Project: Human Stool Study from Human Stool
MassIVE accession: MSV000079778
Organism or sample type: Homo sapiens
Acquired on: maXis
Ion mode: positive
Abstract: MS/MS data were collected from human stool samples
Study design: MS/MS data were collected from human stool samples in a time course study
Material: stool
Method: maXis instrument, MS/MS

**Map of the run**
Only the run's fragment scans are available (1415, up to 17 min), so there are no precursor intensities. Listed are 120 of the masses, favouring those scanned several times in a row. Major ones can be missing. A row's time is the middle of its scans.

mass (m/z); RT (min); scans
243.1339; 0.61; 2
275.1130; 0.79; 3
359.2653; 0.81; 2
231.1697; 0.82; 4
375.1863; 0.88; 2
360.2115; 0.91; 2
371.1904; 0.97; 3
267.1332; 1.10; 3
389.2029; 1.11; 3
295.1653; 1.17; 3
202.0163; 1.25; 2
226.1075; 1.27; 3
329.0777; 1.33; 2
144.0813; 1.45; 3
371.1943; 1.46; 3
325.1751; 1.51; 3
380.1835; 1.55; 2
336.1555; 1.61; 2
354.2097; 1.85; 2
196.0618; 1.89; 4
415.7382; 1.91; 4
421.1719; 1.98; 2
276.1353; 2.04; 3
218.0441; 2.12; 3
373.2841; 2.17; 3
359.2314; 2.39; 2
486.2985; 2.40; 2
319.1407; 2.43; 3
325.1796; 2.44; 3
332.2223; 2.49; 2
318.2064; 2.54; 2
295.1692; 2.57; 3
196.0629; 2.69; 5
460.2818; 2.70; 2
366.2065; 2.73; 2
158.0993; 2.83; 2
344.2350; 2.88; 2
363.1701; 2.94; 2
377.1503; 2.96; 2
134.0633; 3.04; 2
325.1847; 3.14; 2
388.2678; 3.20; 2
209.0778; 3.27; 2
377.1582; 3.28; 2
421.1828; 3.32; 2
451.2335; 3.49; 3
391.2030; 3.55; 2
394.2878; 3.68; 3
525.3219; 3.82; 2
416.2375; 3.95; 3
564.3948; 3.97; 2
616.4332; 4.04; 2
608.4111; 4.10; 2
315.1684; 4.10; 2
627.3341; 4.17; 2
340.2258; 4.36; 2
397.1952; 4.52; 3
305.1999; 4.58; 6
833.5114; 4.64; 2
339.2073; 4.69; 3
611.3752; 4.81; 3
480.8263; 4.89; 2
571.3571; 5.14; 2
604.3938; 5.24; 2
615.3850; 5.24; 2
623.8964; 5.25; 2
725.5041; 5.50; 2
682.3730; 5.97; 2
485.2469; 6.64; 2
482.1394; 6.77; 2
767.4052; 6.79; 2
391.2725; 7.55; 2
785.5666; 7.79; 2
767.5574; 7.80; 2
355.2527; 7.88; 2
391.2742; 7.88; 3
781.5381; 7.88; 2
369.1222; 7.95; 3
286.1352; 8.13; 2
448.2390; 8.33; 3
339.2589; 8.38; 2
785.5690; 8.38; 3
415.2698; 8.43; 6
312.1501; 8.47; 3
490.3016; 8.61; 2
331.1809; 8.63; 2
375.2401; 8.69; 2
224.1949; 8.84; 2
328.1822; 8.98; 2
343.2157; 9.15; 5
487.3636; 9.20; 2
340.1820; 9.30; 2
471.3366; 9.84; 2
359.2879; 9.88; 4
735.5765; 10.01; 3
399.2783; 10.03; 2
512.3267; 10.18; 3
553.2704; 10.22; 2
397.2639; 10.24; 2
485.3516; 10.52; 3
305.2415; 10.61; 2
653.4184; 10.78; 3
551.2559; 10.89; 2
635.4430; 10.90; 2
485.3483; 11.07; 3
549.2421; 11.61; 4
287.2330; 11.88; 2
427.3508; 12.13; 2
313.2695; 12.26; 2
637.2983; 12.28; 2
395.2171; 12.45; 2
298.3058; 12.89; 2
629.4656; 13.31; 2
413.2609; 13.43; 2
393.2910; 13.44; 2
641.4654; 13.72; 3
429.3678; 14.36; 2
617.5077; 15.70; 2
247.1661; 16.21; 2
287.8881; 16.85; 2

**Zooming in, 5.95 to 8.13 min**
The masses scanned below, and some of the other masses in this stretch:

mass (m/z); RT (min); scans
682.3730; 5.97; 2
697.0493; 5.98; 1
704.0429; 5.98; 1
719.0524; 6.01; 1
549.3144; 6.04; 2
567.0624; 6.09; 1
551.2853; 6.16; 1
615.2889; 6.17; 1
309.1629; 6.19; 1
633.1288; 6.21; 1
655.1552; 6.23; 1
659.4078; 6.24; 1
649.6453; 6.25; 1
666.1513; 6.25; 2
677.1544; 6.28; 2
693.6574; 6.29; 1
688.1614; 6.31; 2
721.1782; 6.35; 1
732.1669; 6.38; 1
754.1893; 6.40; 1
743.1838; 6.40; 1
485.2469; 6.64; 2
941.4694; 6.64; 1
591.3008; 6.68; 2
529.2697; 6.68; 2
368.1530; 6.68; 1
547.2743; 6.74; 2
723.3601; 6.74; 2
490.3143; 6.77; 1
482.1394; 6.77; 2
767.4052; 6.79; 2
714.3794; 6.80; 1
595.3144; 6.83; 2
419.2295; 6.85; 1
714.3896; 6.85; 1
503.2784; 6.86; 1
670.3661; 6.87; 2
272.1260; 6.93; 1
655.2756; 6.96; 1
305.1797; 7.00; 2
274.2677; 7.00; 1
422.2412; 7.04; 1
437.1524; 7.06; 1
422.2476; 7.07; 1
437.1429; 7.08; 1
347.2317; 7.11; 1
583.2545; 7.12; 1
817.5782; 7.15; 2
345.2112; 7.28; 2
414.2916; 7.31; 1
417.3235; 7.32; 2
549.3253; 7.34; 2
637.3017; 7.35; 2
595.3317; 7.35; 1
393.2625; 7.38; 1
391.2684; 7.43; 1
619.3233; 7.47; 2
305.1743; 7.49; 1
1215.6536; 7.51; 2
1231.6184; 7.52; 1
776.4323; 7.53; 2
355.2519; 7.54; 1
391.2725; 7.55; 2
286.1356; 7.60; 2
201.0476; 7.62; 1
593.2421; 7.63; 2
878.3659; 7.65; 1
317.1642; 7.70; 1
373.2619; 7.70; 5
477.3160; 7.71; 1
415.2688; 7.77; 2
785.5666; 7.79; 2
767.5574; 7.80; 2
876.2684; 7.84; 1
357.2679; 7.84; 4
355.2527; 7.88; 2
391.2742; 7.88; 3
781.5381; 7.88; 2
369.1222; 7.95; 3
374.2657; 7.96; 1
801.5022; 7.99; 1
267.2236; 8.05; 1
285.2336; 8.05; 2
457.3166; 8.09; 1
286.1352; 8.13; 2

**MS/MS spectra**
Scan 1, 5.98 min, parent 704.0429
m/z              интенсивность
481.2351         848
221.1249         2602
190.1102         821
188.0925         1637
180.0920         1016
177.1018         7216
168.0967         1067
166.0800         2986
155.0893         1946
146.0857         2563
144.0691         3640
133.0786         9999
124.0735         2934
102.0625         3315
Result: Level 4: C19H21ClF3N3O20 | [M+H]+.
Peak assignments:
155.0893 C6H13F2O2+
188.0925 C8H14NO4+
190.1102 C8H17ClN3+
221.1249 C10H16F3N2+

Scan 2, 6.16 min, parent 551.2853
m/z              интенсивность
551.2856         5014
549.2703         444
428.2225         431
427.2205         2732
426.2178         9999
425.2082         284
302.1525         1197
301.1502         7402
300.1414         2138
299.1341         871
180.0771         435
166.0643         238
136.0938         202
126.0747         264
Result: Ranked ion formulas (unconfirmed): C33H40N2NaO4+, score 0.39. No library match.

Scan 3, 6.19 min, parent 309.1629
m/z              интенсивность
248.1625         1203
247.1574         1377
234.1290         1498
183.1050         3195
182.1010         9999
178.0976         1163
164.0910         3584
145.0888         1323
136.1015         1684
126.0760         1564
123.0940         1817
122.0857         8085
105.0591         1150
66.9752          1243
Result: Neutral losses: C2H5NO2 to 234.1290. Formula: undetermined. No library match.

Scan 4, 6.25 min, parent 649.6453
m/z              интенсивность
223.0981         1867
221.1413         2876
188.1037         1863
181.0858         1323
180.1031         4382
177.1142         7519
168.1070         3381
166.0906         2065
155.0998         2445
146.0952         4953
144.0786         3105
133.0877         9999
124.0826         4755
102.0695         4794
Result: Formula: undetermined. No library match.

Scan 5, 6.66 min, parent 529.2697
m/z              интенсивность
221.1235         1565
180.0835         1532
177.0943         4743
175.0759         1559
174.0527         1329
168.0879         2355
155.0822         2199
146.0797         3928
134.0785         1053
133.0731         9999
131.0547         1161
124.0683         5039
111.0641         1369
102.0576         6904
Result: Low-mass fragments fit 146.0797 C6H12NO3+. Formula: undetermined. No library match.

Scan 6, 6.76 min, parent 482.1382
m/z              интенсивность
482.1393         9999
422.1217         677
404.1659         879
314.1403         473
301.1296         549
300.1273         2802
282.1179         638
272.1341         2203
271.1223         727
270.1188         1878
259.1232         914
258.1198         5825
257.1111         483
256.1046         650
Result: Ranked ion formulas (unconfirmed): C20H24N3O11+, score 0.31. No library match.

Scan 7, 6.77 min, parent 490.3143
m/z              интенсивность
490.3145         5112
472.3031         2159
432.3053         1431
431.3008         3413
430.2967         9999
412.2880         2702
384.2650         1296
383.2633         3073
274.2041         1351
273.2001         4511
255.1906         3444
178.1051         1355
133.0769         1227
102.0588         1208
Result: Neutral losses: H2O to 472.3031, C2H4O2 to 430.2967. Formula: undetermined. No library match.

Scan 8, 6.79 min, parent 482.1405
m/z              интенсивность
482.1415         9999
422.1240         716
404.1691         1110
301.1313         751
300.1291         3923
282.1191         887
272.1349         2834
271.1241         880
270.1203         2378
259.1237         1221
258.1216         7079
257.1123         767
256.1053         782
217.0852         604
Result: Ranked ion formulas (unconfirmed): C18H29NO12P+, score 0.37. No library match.

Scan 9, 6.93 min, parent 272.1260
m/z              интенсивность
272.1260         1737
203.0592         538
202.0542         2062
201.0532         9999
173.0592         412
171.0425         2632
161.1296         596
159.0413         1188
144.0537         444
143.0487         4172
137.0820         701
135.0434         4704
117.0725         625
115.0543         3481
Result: C16H17NO3, seen as [M+H]+. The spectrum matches Piperyline, O=C(C=CC=Cc1ccc2c(c1)OCO2)N1CCCC1 (MSI level 2). Regioisomers cannot be ruled out by MS2.
Peak assignments:
115.0543 C9H7+
135.0434 C8H7O2+
143.0487 C10H7O+
171.0425 C11H7O2+
173.0592 C11H9O2+ from *C=CC=Cc1ccc2c(c1)OCO2
201.0532 C12H9O3+ from *C(=O)C=CC=Cc1ccc2c(c1)OCO2
272.1260 C16H18NO3+ precursor

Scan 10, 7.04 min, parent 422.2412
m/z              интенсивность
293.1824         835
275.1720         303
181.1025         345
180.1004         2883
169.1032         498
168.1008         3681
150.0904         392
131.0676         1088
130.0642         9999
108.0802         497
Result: C25H32N3O3+; most likely C25H31N3O3 as [M+H]+. No structure assigned.
Peak assignments:
108.0802 C7H10N+
130.0642 C9H8N+
168.1008 C9H14NO2+
180.1004 C10H14NO2+

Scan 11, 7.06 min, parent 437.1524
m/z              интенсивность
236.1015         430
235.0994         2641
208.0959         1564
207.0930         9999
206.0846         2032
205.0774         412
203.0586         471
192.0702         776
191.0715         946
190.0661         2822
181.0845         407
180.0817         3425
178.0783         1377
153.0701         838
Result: Losartan carboxylic acid, C22H21ClN6O2, [M+H]+, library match (level 2). SMILES CCCCc1nc(Cl)c(C(=O)O)n1Cc1ccc(-c2ccccc2-c2nn[nH]n2)cc1.
Peak assignments:
153.0701 C12H9+
180.0817 C13H10N+
190.0661 C14H8N+

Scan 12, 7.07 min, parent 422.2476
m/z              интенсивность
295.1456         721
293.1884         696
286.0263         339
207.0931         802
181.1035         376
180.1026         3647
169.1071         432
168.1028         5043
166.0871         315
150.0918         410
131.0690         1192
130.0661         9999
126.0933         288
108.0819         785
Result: C25H32N3O3+; most likely C25H31N3O3 as [M+H]+. No structure assigned.
Peak assignments:
108.0819 C7H10N+
130.0661 C9H8N+
150.0918 C9H12NO+
168.1028 C9H14NO2+
180.1026 C10H14NO2+
207.0931 C14H11N2+

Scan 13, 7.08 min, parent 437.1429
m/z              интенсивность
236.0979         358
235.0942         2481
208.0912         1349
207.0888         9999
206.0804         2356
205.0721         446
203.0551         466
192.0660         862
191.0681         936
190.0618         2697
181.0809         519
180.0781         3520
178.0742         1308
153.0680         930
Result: [M+H]+ of C22H21ClN6O2: Losartan carboxylic acid, CCCCc1nc(Cl)c(C(=O)O)n1Cc1ccc(-c2ccccc2-c2nn[nH]n2)cc1.

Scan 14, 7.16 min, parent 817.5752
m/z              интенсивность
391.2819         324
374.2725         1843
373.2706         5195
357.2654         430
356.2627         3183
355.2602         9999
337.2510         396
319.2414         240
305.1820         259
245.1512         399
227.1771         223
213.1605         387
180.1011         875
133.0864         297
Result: Ion formula C48H81O10+; adduct and structure open. A better scan would help confirm this.
Peak assignments:
355.2602 C24H35O2+
373.2706 C24H37O3+

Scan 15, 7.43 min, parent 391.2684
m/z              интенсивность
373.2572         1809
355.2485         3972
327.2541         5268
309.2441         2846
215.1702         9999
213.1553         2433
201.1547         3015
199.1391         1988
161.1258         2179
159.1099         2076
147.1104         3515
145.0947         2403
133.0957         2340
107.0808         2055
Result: Neutral losses: H2O to 373.2572, 2 H2O to 355.2485, CH2O2 + H2O to 327.2541. Low-mass fragments fit 133.0957 C5H13N2O2+. Formula: undetermined. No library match.

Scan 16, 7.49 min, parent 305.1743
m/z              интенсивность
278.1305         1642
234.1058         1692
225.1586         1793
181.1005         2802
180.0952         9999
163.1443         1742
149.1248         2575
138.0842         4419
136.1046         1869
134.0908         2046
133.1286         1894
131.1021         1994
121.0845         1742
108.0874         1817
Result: Low-mass fragments fit 121.0845 C5H13O3+. Formula: undetermined. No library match.

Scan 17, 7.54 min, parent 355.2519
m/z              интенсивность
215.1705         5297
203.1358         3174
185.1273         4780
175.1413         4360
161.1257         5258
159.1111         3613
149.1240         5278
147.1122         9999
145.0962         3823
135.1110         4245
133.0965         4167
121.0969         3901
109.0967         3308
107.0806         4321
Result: Low-mass fragments fit 135.1110 C5H15N2O2+. Formula: undetermined. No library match.

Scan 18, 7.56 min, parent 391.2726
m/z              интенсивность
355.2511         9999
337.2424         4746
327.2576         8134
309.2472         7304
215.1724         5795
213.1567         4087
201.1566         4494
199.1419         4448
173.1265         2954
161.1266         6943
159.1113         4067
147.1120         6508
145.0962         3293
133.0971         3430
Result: Neutral losses: 2 H2O to 355.2511, 3 H2O to 337.2424, CH2O2 + H2O to 327.2576. Formula: undetermined. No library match.

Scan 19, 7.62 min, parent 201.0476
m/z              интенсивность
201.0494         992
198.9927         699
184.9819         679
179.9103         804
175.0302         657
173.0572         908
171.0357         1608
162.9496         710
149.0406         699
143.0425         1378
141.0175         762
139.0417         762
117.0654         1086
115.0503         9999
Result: Neutral losses: CH2O to 171.0357. Ranked ion formulas (unconfirmed): C8H7F2N2O2+, score 0.15. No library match.

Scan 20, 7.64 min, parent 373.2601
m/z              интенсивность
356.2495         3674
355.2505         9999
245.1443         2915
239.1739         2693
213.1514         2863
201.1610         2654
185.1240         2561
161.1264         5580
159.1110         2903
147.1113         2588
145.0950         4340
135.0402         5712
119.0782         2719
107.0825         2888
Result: Neutral losses: H2O to 355.2505. Low-mass fragments fit 147.1113 C6H15N2O2+. Formula: undetermined. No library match.

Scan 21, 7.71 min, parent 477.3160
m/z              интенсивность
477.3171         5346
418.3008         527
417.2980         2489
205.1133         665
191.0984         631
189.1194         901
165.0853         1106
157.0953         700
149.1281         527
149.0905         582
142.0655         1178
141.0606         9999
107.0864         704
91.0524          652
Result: Neutral losses: C2H4O2 to 417.2980. Low-mass fragments fit 149.0905 C5H13N2O3+, 107.0864 C8H11+. Formula: undetermined. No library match.

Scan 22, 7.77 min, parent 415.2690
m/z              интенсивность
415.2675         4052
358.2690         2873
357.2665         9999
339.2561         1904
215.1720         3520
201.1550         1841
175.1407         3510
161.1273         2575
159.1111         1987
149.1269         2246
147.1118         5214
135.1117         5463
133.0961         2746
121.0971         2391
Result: Low-mass fragments fit 149.1269 C6H17N2O2+. Formula: undetermined. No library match.

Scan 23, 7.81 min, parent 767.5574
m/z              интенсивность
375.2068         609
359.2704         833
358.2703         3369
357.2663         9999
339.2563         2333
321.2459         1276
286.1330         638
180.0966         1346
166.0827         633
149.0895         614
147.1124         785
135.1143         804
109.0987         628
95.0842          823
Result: Ion formula probably C44H80O8P+.
Peak assignments:
95.0842 C7H11+
321.2459 C20H33O3+
339.2563 C20H35O4+
357.2663 C20H37O5+

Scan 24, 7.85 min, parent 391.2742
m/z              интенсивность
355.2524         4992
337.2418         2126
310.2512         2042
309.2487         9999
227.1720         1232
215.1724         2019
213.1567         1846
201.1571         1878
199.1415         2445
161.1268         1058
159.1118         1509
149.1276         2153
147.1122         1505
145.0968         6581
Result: Neutral losses: 2 H2O to 355.2524, 3 H2O to 337.2418. Formula: undetermined. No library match.

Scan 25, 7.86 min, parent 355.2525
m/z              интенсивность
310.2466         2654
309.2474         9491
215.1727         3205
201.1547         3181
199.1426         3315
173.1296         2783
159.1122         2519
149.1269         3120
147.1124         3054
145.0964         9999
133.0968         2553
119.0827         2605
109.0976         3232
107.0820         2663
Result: Neutral losses: CH2O2 to 309.2474. Low-mass fragments fit 149.1269 C6H17N2O2+. Formula: undetermined. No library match.

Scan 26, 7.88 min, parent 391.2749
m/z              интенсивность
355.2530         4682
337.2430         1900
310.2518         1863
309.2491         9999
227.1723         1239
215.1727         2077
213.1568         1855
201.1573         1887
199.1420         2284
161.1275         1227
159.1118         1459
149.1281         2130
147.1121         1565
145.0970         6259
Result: Neutral losses: 2 H2O to 355.2530, 3 H2O to 337.2430. Formula: undetermined. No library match.

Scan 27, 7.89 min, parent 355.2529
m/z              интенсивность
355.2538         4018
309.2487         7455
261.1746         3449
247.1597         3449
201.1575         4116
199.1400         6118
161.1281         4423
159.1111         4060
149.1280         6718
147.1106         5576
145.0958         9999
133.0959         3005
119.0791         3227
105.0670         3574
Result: Neutral losses: CH2O2 to 309.2487. Low-mass fragments fit 145.0958 C6H13N2O2+, 133.0959 C5H13N2O2+. Formula: undetermined. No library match.

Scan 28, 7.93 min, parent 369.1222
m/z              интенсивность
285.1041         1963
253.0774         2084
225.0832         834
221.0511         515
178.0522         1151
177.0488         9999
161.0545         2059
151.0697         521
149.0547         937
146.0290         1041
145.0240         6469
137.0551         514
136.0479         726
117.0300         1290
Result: Ranked ion formulas (unconfirmed): C15H21N4O5S+, score 0.14. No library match.

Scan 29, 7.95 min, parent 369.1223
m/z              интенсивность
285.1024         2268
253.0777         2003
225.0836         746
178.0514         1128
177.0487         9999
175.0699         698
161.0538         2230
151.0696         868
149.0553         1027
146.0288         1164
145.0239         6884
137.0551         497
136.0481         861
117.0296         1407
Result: Ranked ion formulas (unconfirmed): C15H21N4O5S+, score 0.14. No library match.

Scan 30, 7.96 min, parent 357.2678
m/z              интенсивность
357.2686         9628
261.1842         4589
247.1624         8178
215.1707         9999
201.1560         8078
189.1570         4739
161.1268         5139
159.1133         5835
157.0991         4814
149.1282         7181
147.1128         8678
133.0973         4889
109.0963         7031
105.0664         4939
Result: Formula: undetermined. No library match.

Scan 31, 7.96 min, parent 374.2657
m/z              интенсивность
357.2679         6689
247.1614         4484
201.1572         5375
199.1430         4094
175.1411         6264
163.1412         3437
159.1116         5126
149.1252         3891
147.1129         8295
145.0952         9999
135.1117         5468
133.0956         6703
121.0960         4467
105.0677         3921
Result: Low-mass fragments fit 133.0956 C5H13N2O2+. Formula: undetermined. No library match.

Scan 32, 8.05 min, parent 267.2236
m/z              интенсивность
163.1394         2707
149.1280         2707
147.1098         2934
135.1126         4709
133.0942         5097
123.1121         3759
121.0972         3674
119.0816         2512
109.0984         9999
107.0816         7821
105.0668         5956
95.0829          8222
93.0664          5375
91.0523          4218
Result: Formula: undetermined. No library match.

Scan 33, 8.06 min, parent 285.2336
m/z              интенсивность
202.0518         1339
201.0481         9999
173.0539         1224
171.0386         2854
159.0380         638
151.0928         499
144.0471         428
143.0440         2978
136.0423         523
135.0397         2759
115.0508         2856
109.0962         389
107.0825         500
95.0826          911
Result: Formula: undetermined. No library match.

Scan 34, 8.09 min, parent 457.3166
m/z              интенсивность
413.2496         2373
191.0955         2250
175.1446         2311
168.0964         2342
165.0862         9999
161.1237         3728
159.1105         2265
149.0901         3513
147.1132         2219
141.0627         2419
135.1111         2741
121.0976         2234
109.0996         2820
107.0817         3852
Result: Low-mass fragments fit 135.1111 C5H15N2O2+. Formula: undetermined. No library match.

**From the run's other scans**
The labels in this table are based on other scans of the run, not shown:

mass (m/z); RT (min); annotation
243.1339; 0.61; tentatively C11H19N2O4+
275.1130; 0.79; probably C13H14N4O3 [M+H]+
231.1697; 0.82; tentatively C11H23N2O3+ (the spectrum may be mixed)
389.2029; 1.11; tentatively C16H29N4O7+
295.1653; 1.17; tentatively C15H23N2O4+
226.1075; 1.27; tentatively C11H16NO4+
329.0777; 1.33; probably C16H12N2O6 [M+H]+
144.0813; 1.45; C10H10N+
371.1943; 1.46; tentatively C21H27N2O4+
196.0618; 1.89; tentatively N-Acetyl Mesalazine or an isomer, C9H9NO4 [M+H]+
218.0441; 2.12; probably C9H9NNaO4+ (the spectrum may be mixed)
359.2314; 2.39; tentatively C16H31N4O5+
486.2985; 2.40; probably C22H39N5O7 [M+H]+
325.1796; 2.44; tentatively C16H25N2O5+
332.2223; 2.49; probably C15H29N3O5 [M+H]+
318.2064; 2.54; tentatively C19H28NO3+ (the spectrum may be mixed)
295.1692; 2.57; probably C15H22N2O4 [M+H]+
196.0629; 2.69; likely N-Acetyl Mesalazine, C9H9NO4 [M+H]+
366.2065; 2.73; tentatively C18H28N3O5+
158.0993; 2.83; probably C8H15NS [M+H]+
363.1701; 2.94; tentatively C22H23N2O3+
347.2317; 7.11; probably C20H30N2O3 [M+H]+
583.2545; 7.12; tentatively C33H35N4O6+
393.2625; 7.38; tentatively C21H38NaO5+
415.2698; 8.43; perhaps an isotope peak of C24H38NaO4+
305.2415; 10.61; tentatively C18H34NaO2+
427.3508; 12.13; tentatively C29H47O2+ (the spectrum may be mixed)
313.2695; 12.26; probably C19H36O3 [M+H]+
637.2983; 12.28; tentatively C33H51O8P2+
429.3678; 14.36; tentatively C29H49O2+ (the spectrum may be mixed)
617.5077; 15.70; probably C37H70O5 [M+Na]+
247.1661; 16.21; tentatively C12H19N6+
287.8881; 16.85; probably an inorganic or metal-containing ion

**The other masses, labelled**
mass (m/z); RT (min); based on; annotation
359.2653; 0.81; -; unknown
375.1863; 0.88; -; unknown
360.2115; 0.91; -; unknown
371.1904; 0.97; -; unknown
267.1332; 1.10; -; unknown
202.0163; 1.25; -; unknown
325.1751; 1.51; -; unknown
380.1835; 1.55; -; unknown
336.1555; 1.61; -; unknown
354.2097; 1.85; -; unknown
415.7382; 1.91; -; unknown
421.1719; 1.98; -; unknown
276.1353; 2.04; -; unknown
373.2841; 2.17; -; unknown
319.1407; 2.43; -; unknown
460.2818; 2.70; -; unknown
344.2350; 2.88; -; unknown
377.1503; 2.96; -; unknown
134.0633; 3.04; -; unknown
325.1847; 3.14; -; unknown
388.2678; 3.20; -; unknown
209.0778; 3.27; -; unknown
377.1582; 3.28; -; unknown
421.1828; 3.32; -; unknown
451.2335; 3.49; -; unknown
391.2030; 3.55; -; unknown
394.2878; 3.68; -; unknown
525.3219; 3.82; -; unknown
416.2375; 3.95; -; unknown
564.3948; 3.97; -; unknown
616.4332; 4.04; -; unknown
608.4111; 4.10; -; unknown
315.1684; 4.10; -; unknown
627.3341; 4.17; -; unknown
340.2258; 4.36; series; likely an ethoxylated polymer, one of a series with steps of C2H4O
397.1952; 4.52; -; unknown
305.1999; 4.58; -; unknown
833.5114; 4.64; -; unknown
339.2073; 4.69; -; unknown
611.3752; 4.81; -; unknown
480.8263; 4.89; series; likely an ethoxylated polymer, one of a series with steps of C2H4O
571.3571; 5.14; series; likely an ethoxylated polymer, one of a series with steps of C2H4O
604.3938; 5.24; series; likely an ethoxylated polymer, one of a series with steps of C2H4O
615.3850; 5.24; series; likely an ethoxylated polymer, one of a series with steps of C2H4O
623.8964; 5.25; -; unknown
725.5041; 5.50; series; likely an ethoxylated polymer, one of a series with steps of C2H4O
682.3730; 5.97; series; likely an ethoxylated polymer, one of a series with steps of C2H4O
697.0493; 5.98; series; likely an ethoxylated polymer, one of a series with steps of C2H4O
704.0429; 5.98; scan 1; probably C19H21ClF3N3O20 [M+H]+
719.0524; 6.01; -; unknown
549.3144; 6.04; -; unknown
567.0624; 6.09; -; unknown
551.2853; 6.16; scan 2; unknown
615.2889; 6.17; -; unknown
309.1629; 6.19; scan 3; unknown
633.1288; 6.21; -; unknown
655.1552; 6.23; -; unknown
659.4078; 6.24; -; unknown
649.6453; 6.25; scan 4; unknown
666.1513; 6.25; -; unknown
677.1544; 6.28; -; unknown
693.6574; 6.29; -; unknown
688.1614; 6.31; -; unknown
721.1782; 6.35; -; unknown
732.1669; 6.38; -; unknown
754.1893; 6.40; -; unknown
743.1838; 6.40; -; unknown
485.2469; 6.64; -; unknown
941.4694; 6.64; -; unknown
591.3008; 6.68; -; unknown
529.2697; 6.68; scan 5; unknown
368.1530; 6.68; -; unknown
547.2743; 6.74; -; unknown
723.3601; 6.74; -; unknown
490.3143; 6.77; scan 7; unknown
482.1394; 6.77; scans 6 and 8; unknown
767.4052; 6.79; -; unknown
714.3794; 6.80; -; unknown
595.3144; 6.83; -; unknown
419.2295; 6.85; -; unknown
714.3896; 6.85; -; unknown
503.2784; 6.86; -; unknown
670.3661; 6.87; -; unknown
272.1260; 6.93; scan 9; putatively Piperyline, C16H17NO3 [M+H]+
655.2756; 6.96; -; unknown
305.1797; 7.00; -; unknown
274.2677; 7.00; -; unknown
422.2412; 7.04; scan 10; probably C25H31N3O3 [M+H]+
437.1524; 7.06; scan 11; putatively Losartan carboxylic acid, C22H21ClN6O2 [M+H]+
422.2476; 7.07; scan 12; probably C25H31N3O3 [M+H]+
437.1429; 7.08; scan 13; likely Losartan carboxylic acid, C22H21ClN6O2 [M+H]+
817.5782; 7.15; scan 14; probably C48H81O10+
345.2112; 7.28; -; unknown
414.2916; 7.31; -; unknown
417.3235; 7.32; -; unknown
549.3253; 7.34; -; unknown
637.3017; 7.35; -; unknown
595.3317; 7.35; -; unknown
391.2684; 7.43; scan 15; unknown
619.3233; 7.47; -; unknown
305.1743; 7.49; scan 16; unknown
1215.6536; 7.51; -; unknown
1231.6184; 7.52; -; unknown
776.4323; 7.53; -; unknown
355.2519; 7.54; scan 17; unknown
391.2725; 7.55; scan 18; unknown
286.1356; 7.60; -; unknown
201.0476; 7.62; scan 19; unknown
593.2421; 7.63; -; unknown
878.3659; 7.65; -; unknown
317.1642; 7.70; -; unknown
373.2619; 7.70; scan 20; unknown
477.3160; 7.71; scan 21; unknown
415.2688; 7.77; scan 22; unknown
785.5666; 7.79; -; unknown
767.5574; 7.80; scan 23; tentatively C44H80O8P+
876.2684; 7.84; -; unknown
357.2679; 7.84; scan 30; unknown
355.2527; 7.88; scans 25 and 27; unknown
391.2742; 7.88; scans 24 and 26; unknown
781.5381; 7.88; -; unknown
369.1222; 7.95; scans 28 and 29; unknown
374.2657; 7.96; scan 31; unknown
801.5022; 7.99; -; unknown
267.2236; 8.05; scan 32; unknown
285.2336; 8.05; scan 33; unknown
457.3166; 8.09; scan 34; unknown
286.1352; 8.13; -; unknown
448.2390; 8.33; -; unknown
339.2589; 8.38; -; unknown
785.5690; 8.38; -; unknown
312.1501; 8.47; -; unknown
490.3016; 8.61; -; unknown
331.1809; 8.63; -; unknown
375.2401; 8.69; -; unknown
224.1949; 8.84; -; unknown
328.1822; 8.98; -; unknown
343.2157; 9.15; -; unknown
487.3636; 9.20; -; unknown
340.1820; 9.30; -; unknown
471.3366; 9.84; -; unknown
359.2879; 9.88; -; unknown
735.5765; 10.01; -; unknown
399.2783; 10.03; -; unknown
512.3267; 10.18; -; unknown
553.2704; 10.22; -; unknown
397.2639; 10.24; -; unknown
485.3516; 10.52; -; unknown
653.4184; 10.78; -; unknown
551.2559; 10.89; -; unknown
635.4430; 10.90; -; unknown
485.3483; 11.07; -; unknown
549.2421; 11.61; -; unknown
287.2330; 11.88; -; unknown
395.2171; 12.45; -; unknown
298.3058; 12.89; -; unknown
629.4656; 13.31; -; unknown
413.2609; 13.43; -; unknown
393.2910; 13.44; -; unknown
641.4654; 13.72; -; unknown